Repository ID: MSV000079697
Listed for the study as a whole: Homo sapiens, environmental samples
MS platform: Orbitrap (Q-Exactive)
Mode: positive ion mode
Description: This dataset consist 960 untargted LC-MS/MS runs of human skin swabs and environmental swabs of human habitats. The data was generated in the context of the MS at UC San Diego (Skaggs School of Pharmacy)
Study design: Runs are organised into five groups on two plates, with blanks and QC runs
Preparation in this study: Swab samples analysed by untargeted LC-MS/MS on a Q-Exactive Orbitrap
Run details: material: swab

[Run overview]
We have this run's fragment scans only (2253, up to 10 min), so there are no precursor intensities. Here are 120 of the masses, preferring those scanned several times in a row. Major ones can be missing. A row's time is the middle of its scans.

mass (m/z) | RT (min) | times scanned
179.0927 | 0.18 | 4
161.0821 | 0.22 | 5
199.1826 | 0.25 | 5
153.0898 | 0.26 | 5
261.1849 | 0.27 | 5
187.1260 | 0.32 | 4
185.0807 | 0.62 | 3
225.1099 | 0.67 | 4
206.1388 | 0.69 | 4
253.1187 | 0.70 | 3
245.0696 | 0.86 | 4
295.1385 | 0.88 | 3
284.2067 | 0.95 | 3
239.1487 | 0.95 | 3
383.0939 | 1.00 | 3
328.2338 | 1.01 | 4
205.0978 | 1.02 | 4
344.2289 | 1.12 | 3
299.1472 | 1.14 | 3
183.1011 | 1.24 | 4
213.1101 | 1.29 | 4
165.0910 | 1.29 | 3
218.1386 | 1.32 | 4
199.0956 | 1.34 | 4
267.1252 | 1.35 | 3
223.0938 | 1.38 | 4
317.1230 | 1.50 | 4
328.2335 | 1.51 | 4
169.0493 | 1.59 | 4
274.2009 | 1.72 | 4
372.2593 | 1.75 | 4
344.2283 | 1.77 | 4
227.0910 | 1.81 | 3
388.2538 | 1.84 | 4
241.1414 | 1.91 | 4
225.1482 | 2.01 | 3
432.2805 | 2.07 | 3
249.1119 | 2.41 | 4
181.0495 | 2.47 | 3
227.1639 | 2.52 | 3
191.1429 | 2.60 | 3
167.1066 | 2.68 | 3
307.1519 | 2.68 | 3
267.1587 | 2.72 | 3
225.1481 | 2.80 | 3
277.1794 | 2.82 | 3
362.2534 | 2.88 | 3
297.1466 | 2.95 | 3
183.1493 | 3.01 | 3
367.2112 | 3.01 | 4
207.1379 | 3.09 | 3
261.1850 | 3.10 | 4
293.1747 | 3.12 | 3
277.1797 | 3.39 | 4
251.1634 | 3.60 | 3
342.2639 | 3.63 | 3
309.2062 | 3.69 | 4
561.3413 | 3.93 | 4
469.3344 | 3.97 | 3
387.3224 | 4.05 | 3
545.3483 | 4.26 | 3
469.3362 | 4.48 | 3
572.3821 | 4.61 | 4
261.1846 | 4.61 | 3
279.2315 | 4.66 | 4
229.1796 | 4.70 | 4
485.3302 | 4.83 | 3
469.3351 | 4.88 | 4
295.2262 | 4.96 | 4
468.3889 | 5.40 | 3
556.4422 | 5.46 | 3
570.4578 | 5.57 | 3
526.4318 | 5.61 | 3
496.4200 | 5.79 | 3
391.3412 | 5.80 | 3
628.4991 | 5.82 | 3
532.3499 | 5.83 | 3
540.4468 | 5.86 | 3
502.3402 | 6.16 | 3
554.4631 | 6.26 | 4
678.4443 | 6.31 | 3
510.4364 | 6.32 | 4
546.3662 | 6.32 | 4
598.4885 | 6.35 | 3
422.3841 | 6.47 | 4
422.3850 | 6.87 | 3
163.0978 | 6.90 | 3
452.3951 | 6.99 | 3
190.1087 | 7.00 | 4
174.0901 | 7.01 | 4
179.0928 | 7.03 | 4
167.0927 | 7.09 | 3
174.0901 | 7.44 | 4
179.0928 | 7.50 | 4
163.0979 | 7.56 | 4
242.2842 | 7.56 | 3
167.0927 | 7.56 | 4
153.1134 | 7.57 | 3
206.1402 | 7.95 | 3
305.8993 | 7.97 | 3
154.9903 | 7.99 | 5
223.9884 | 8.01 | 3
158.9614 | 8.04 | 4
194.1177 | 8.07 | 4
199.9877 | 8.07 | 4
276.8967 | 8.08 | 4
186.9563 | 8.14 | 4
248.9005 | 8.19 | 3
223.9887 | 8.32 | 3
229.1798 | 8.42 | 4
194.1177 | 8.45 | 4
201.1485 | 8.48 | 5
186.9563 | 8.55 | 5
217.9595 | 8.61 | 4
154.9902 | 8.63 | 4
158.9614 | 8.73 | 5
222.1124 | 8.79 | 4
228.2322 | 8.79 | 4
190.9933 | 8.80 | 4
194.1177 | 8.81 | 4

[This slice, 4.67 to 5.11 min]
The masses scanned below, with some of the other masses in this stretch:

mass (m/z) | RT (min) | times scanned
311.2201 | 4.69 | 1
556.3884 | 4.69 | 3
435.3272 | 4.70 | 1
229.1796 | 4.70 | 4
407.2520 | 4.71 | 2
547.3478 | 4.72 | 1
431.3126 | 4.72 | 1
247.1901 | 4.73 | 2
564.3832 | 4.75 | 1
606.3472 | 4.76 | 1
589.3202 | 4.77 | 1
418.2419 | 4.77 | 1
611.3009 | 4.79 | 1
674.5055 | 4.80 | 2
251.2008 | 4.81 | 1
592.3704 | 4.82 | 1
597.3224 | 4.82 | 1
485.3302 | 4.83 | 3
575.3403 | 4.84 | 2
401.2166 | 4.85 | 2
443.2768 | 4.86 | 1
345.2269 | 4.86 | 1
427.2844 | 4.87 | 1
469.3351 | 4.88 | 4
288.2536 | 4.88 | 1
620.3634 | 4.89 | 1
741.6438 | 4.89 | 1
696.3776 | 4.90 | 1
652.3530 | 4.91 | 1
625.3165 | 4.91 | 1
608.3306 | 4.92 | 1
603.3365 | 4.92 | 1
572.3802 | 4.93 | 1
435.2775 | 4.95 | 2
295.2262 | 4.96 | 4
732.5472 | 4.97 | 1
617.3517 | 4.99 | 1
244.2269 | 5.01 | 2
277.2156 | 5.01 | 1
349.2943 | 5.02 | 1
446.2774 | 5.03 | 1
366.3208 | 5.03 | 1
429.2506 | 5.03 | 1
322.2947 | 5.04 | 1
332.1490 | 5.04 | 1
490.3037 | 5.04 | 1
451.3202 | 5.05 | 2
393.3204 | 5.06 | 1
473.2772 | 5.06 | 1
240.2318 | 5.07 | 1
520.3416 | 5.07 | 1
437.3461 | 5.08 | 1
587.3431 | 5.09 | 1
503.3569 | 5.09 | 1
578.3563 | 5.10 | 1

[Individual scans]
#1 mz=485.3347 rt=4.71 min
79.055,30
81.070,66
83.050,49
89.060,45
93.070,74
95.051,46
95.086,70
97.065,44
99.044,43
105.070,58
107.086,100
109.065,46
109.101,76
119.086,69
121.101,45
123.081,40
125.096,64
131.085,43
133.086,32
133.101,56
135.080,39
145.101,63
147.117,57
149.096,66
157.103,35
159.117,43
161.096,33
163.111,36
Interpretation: Ion formula probably C22H50N2O7P+. Another ion of the same compound would help confirm this. Estimated probability 0.53.
Peak assignments: 79.055 C6H7+; 81.070 C6H9+; 83.050 C5H7O+; 89.060 C4H9O2+; 93.070 C7H9+; 95.086 C7H11+; 97.065 C6H9O+; 99.044 C5H7O2+; 105.070 C8H9+; 107.086 C8H11+; 109.065 C7H9O+; 109.101 C8H13+; 119.086 C9H11+; 121.101 C9H13+; 125.096 C8H13O+; 131.085 C10H11+; 133.086 C6H13O3+; 133.101 C10H13+; 135.080 C9H11O+; 145.101 C11H13+; 147.117 C11H15+; 149.096 C10H13O+; 159.117 C12H15+; 161.096 C11H13O+; 163.111 C11H15O+

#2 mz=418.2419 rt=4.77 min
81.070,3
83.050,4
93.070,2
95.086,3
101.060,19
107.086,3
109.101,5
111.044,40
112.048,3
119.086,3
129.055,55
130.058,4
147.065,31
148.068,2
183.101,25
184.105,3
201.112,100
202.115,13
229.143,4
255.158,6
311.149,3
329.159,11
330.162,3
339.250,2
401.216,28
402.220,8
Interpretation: Ion formula probably C20H36NO8+. Another ion of the same compound would help confirm this. Estimated probability 0.51.
Peak assignments: 101.060 C5H9O2+; 109.101 C8H13+; 111.044 C6H7O2+; 129.055 C6H9O3+; 147.065 C6H11O4+; 183.101 C10H15O3+; 201.112 C10H17O4+; 255.158 C14H23O4+; 329.159 C16H25O7+; 401.216 C20H33O8+

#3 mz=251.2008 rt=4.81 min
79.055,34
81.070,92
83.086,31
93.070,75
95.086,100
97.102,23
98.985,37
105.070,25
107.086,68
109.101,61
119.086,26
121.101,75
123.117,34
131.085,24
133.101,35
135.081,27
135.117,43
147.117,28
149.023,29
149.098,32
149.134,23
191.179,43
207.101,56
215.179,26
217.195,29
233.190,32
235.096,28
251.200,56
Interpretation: The ion is C16H27O2+. Estimated probability 1.00.
Peak assignments: 79.055 C6H7+; 81.070 C6H9+; 83.086 C6H11+; 93.070 C7H9+; 95.086 C7H11+; 97.102 C7H13+; 105.070 C8H9+; 107.086 C8H11+; 109.101 C8H13+; 119.086 C9H11+; 121.101 C9H13+; 123.117 C9H15+; 131.085 C10H11+; 133.101 C10H13+; 135.081 C9H11O+; 135.117 C10H15+; 147.117 C11H15+; 191.179 C14H23+; 215.179 C16H23+; 233.190 C16H25O+; 251.200 C16H27O2+ (precursor)

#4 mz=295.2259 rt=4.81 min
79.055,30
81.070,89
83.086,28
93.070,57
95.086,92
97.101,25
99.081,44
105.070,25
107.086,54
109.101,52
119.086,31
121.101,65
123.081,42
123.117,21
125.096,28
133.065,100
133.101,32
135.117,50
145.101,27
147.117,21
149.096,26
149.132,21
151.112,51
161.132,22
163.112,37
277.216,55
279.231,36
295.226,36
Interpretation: Likely formula C18H30O3 ([M+H]+, ion C18H31O3+). Estimated probability 0.91.
Peak assignments: 79.055 C6H7+; 81.070 C6H9+; 83.086 C6H11+; 93.070 C7H9+; 95.086 C7H11+; 97.101 C7H13+; 99.081 C6H11O+; 105.070 C8H9+; 107.086 C8H11+; 109.101 C8H13+; 119.086 C9H11+; 121.101 C9H13+; 123.117 C9H15+; 125.096 C8H13O+; 133.065 C9H9O+; 133.101 C10H13+; 135.117 C10H15+; 145.101 C11H13+; 147.117 C11H15+; 149.096 C10H13O+; 149.132 C11H17+; 151.112 C10H15O+; 161.132 C12H17+; 163.112 C11H15O+; 277.216 C18H29O2+; 295.226 C18H31O3+ (precursor)

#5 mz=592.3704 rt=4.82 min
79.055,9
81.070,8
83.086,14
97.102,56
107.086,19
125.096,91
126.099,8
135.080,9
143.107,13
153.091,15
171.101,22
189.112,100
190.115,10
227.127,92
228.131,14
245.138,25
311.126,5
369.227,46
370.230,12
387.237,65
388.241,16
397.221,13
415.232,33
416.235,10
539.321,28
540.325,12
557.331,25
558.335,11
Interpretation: Likely formula C29H50O11 ([M+NH4]+, ion C29H54NO11+). Estimated probability 1.00.
Peak assignments: 79.055 C6H7+; 81.070 C6H9+; 83.086 C6H11+; 97.102 C7H13+; 107.086 C8H11+; 125.096 C8H13O+; 135.080 C9H11O+; 143.107 C8H15O2+; 153.091 C9H13O2+; 171.101 C9H15O3+; 189.112 C9H17O4+; 227.127 C12H19O4+; 245.138 C12H21O5+; 369.227 C20H33O6+; 387.237 C20H35O7+; 415.232 C21H35O8+; 539.321 C29H47O9+; 557.331 C29H49O10+

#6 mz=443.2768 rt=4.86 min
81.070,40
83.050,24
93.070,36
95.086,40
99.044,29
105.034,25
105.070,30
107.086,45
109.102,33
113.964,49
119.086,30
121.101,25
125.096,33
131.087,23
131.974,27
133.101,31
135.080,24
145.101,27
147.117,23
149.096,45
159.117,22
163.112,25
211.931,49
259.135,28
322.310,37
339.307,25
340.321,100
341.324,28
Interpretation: By mass alone: 163.112 C11H15O+, 159.117 C12H15+, 149.096 C10H13O+, 147.117 C11H15+, 145.101 C11H13+, 135.080 C9H11O+, 133.101 C10H13+, 125.096 C8H13O+, 121.101 C9H13+, 119.086 C9H11+, 109.102 C8H13+, 107.086 C8H11+, 105.070 C8H9+, 99.044 C5H7O2+, 95.086 C7H11+, 93.070 C7H9+, 83.050 C5H7O+, 81.070 C6H9+. No confident formula. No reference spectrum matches.

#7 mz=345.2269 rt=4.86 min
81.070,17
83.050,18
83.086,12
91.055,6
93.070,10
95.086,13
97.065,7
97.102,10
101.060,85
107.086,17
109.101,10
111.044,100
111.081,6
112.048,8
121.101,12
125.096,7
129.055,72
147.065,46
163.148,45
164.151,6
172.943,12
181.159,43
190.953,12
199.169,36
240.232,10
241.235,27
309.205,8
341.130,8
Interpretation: Likely formula C18H32O6 ([M+H]+, ion C18H33O6+). Estimated probability 0.98.
Peak assignments: 81.070 C6H9+; 83.050 C5H7O+; 83.086 C6H11+; 91.055 C7H7+; 93.070 C7H9+; 95.086 C7H11+; 97.065 C6H9O+; 97.102 C7H13+; 101.060 C5H9O2+; 107.086 C8H11+; 109.101 C8H13+; 111.044 C6H7O2+; 111.081 C7H11O+; 121.101 C9H13+; 125.096 C8H13O+; 129.055 C6H9O3+; 147.065 C6H11O4+; 163.148 C12H19+; 181.159 C12H21O+; 199.169 C12H23O2+; 309.205 C18H29O4+
Chance of each structure for C18H32O6 [M+H]+: O=C(O)CCCCCCCCCCCOC(=O)CCCCC(=O)O (in silico) 12%; something else 88%

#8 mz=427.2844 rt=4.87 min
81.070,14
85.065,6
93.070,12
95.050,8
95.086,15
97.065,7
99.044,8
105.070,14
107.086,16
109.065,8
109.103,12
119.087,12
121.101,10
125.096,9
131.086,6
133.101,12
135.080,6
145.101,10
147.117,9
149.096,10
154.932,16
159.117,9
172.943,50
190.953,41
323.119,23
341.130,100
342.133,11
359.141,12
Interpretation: Likely formula C27H38O4 ([M+H]+, ion C27H39O4+). Some main peaks are unassigned, so the spectrum may be mixed.

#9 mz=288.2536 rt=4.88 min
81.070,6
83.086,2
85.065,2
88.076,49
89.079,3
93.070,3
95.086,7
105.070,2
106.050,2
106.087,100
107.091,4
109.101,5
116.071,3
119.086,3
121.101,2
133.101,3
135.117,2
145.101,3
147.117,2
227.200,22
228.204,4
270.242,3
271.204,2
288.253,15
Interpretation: [M+H]+ of C16H33NO3. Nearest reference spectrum Lauryl diethanolamide, CCCCCCCCCCCC(=O)N(CCO)CCO; the fit is partial, so an isomer is as likely. Chain, branch and double-bond positions are not determined.
Peak assignments: 81.070 C6H9+; 83.086 C6H11+; 88.076 C4H10NO+; 95.086 C7H11+; 106.087 C4H12NO2+; 109.101 C8H13+; 227.200 C14H27O2+; 270.242 C16H32NO2+; 288.253 C16H34NO3+ (precursor)

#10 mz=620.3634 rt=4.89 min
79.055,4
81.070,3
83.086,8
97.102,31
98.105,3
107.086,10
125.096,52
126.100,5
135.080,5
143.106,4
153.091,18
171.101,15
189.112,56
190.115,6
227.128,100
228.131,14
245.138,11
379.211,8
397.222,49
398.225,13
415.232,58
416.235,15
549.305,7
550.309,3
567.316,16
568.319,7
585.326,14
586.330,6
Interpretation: Ion formula probably C30H54NO12+.
Peak assignments: 83.086 C6H11+; 97.102 C7H13+; 107.086 C8H11+; 125.096 C8H13O+; 135.080 C9H11O+; 153.091 C9H13O2+; 171.101 C9H15O3+; 189.112 C9H17O4+; 227.128 C12H19O4+; 245.138 C12H21O5+; 397.222 C21H33O7+; 415.232 C21H35O8+; 549.305 C30H45O9+; 567.316 C30H47O10+; 585.326 C30H49O11+

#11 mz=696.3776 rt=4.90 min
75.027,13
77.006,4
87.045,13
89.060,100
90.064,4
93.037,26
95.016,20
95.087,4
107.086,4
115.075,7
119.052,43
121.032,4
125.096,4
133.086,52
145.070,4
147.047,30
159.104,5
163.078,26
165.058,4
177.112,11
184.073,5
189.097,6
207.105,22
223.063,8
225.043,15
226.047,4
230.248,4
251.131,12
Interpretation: Candidate ion formulas, none certain: C36H58NO10S+ 0.59. Under C36H58NO10S+: fragments: 230.248 C14H32NO+, 225.043 C7H13O6S+, 223.063 C8H15O5S+, 207.105 C9H19O3S+, 163.078 C7H15O2S+, 147.047 C6H11O2S+, 125.096 C8H13O+, 119.052 C5H11OS+, 115.075 C6H11O2+, 107.086 C8H11+, 95.016 C2H7O2S+, 93.037 C3H9OS+, 87.045 C4H7O2+, 77.006 C2H5OS+, 75.027 C3H7S+. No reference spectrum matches.

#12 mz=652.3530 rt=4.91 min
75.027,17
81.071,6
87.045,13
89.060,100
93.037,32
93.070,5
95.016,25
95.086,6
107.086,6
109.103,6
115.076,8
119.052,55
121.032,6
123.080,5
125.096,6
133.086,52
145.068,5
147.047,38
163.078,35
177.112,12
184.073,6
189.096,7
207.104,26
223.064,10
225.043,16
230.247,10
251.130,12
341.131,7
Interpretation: By mass alone: 133.086 C6H13O3+, 125.096 C8H13O+, 115.076 C6H11O2+, 107.086 C8H11+, 95.086 C7H11+, 89.060 C4H9O2+, 87.045 C4H7O2+, 81.071 C6H9+. Possible markers: 133.086 (polyethylene glycol unit), 89.060 (polyethylene glycol unit). No confident formula. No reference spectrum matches.

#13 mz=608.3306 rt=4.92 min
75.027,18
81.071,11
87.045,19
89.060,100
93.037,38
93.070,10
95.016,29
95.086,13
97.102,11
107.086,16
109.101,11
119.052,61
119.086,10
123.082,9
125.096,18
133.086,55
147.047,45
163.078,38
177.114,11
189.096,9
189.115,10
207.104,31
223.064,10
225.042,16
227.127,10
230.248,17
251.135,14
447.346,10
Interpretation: By mass alone: 133.086 C6H13O3+, 125.096 C8H13O+, 119.086 C9H11+, 109.101 C8H13+, 107.086 C8H11+, 97.102 C7H13+, 95.086 C7H11+, 93.070 C7H9+, 89.060 C4H9O2+, 87.045 C4H7O2+. Possible markers: 133.086 (polyethylene glycol unit), 89.060 (polyethylene glycol unit). No confident formula. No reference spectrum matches.

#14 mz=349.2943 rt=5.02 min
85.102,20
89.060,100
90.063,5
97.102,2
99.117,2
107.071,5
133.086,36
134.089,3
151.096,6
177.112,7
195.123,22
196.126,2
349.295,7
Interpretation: The ion is C19H41O5+. Estimated probability 1.00. Class: Organooxygen compounds.
Peak assignments: 85.102 C6H13+; 107.071 C4H11O3+; 151.096 C6H15O4+; 195.123 C8H19O5+; 349.295 C19H41O5+ (precursor)

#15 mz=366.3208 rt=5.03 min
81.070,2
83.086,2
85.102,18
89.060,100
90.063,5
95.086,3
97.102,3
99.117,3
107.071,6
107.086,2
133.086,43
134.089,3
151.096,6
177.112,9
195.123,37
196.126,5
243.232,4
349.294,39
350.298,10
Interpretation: Likely formula C19H40O5 ([M+NH4]+, ion C19H44NO5+). Estimated probability 0.98.
Peak assignments: 85.102 C6H13+; 107.071 C4H11O3+; 151.096 C6H15O4+; 195.123 C8H19O5+; 349.294 C19H41O5+
Chance of each structure for C19H40O5 [M+NH4]+: 2-[2-[2-(2-undecoxyethoxy)ethoxy]ethoxy]ethanol, CCCCCCCCCCCOCCOCCOCCOCCO 49%; something else 51%

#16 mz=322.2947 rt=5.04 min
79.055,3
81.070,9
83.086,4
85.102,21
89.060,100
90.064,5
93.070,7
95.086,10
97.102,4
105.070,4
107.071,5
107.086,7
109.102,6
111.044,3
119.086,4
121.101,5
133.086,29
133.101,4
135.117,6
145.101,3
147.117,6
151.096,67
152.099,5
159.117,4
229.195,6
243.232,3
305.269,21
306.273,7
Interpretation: Tentatively 2-[2-(2-undecoxyethoxy)ethoxy]ethanol, CCCCCCCCCCCOCCOCCOCCO or a related isomer (C17H36O4, [M+NH4]+). Estimated probability 0.65.
Peak assignments: 81.070 C6H9+; 83.086 C6H11+; 85.102 C6H13+; 93.070 C7H9+; 95.086 C7H11+; 105.070 C8H9+; 107.071 C4H11O3+; 107.086 C8H11+; 109.102 C8H13+; 119.086 C9H11+; 121.101 C9H13+; 135.117 C10H15+; 147.117 C11H15+; 151.096 C6H15O4+; 305.269 C17H37O4+

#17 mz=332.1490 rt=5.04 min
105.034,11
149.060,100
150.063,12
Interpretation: Diethylene glycol dibenzoate, O=C(OCCOCCOC(=O)c1ccccc1)c1ccccc1; C18H18O5, [M+NH4]+. No standard was run. Estimated probability 0.97. Class: Benzene and substituted derivatives.
Peak assignments: 105.034 C7H5O+ benzoyl; 149.060 C9H9O2+
Chance of each structure for C18H18O5 [M+NH4]+: Diethylene glycol dibenzoate, O=C(OCCOCCOC(=O)c1ccccc1)c1ccccc1 97%; something else 3%

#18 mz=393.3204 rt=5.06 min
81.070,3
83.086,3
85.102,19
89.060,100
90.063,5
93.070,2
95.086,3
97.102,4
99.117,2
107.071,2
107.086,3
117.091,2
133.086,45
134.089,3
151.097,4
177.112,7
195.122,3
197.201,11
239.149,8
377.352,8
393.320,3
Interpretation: Tentatively 2-[2-[2-[2-(2-undecoxyethoxy)ethoxy]ethoxy]ethoxy]ethanol, CCCCCCCCCCCOCCOCCOCCOCCOCCO or a related isomer (C21H44O6, [M+H]+). Estimated probability 0.50. Class: Organooxygen compounds.
Peak assignments: 85.102 C6H13+; 239.149 C10H23O6+; 393.320 C21H45O6+ (precursor)

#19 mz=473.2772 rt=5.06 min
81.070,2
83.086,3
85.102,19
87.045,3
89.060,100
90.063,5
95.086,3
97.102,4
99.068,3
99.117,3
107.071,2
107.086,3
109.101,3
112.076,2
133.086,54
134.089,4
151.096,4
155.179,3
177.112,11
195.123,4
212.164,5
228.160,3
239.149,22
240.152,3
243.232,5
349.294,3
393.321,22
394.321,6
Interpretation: Mass differences fit SO3 to 393.321. By mass alone: 133.086 C6H13O3+, 89.060 C4H9O2+, 85.102 C6H13+. Possible markers: 133.086 (polyethylene glycol unit), 89.060 (polyethylene glycol unit). No confident formula. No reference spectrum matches.

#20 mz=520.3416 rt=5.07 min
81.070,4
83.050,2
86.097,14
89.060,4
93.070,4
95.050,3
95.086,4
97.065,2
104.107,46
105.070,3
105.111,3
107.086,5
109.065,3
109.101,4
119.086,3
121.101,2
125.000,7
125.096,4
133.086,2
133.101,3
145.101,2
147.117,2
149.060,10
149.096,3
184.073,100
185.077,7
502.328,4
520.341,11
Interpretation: [M+H]+ of LPC 18:2, C26H50NO7P (rule-based lipid annotation). The chain is known only by its carbons and double bonds.
Peak assignments: 81.070 C6H9+; 86.097 C5H12N+; 104.107 C5H14NO+; 107.086 C8H11+; 125.000 C2H6O4P+; 149.060 C9H9O2+; 184.073 C5H15NO4P+; 520.341 C26H51NO7P+ (precursor)

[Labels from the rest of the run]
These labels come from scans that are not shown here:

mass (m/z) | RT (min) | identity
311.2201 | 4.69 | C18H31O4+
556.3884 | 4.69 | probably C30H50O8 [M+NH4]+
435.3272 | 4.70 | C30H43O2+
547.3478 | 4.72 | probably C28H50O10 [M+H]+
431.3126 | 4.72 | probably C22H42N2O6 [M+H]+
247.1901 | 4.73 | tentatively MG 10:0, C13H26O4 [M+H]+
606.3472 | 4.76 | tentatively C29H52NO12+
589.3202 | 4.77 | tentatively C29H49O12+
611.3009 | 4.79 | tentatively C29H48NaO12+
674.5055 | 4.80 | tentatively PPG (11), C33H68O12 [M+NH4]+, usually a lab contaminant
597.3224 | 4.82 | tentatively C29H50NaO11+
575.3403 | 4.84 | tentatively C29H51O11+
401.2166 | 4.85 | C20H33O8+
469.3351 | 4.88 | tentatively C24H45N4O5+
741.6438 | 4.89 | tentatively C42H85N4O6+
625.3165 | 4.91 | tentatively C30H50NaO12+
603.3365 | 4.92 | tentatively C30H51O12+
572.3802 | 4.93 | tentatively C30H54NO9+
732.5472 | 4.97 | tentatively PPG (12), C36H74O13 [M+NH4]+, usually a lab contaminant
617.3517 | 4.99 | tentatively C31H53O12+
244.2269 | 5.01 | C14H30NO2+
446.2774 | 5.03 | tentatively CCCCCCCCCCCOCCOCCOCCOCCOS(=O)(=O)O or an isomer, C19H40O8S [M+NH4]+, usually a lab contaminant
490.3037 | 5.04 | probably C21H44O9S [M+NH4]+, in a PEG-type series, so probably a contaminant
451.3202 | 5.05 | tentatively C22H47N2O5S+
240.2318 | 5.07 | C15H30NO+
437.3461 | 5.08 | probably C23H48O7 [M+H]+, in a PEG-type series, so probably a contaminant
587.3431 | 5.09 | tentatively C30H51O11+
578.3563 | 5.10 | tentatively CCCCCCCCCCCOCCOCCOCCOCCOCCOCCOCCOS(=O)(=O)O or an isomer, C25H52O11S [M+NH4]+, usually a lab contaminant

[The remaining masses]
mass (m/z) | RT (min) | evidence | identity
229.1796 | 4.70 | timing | probably [M+H-H2O]+ of the molecule that gives 247.1901 (tentatively MG 10:0)
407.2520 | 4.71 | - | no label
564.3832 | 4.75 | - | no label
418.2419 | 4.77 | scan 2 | tentatively C20H36NO8+
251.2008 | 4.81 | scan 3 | C16H27O2+
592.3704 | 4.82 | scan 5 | probably C29H50O11 [M+NH4]+
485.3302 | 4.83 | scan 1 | tentatively C22H50N2O7P+
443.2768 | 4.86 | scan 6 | no label
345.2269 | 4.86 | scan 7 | probably C18H32O6 [M+H]+
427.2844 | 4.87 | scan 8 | probably C27H38O4 [M+H]+ (the spectrum may be mixed)
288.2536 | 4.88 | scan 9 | tentatively Lauryl diethanolamide or an isomer, C16H33NO3 [M+H]+, usually a lab contaminant
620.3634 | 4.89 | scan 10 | tentatively C30H54NO12+
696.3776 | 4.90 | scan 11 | no label
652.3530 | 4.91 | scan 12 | no label
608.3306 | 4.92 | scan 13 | no label
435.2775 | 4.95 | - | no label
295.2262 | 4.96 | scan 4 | probably C18H30O3 [M+H]+
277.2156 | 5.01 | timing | probably [M+H-H2O]+ of the molecule that gives 295.2262 (C18H30O3)
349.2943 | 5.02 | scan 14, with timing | probably [M+H]+ of the molecule that gives 366.3208 (C19H40O5), in a PEG-type series, so probably a contaminant
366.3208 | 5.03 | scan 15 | probably C19H40O5 [M+NH4]+, in a PEG-type series, so probably a contaminant
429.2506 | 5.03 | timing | probably [M+H]+ of the molecule that gives 446.2774 (tentatively CCCCCCCCCCCOCCOCCOCCOCCOS(=O)(=O)O or an isomer), usually a lab contaminant
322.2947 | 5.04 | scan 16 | tentatively 2-[2-(2-undecoxyethoxy)ethoxy]ethanol or an isomer, C17H36O4 [M+NH4]+, usually a lab contaminant
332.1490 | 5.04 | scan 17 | Diethylene glycol dibenzoate, C18H18O5 [M+NH4]+, usually a lab contaminant
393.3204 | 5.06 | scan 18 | tentatively 2-[2-[2-[2-(2-undecoxyethoxy)ethoxy]ethoxy]ethoxy]ethanol or an isomer, C21H44O6 [M+H]+, usually a lab contaminant
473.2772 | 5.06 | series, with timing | probably [M+H]+ of the molecule that gives 490.3037 (C21H44O9S), in a PEG-type series, so probably a contaminant
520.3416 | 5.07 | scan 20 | LPC 18:2, C26H50NO7P [M+H]+
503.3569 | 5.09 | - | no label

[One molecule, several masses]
- At 4.73 min, 2 masses probably come from one molecule, tentatively MG 10:0 (C13H26O4): 247.1901 [M+H]+ and 229.1796 [M+H-H2O]+.
- At 4.96 min, 2 masses probably come from one molecule, C18H30O3: 295.2262 [M+H]+ and 277.2156 [M+H-H2O]+.
- At 5.03 min, 2 masses probably come from one molecule, tentatively CCCCCCCCCCCOCCOCCOCCOCCOS(=O)(=O)O or an isomer (C19H40O8S), usually a lab contaminant: 446.2774 [M+NH4]+ and 429.2506 [M+H]+.
- At 5.03 min, 2 masses probably come from one molecule, C19H40O5, in a PEG-type series, so probably a contaminant: 366.3208 [M+NH4]+ and 349.2943 [M+H]+.
- At 5.04 min, 2 masses probably come from one molecule, C21H44O9S, in a PEG-type series, so probably a contaminant: 490.3037 [M+NH4]+ and 473.2772 [M+H]+.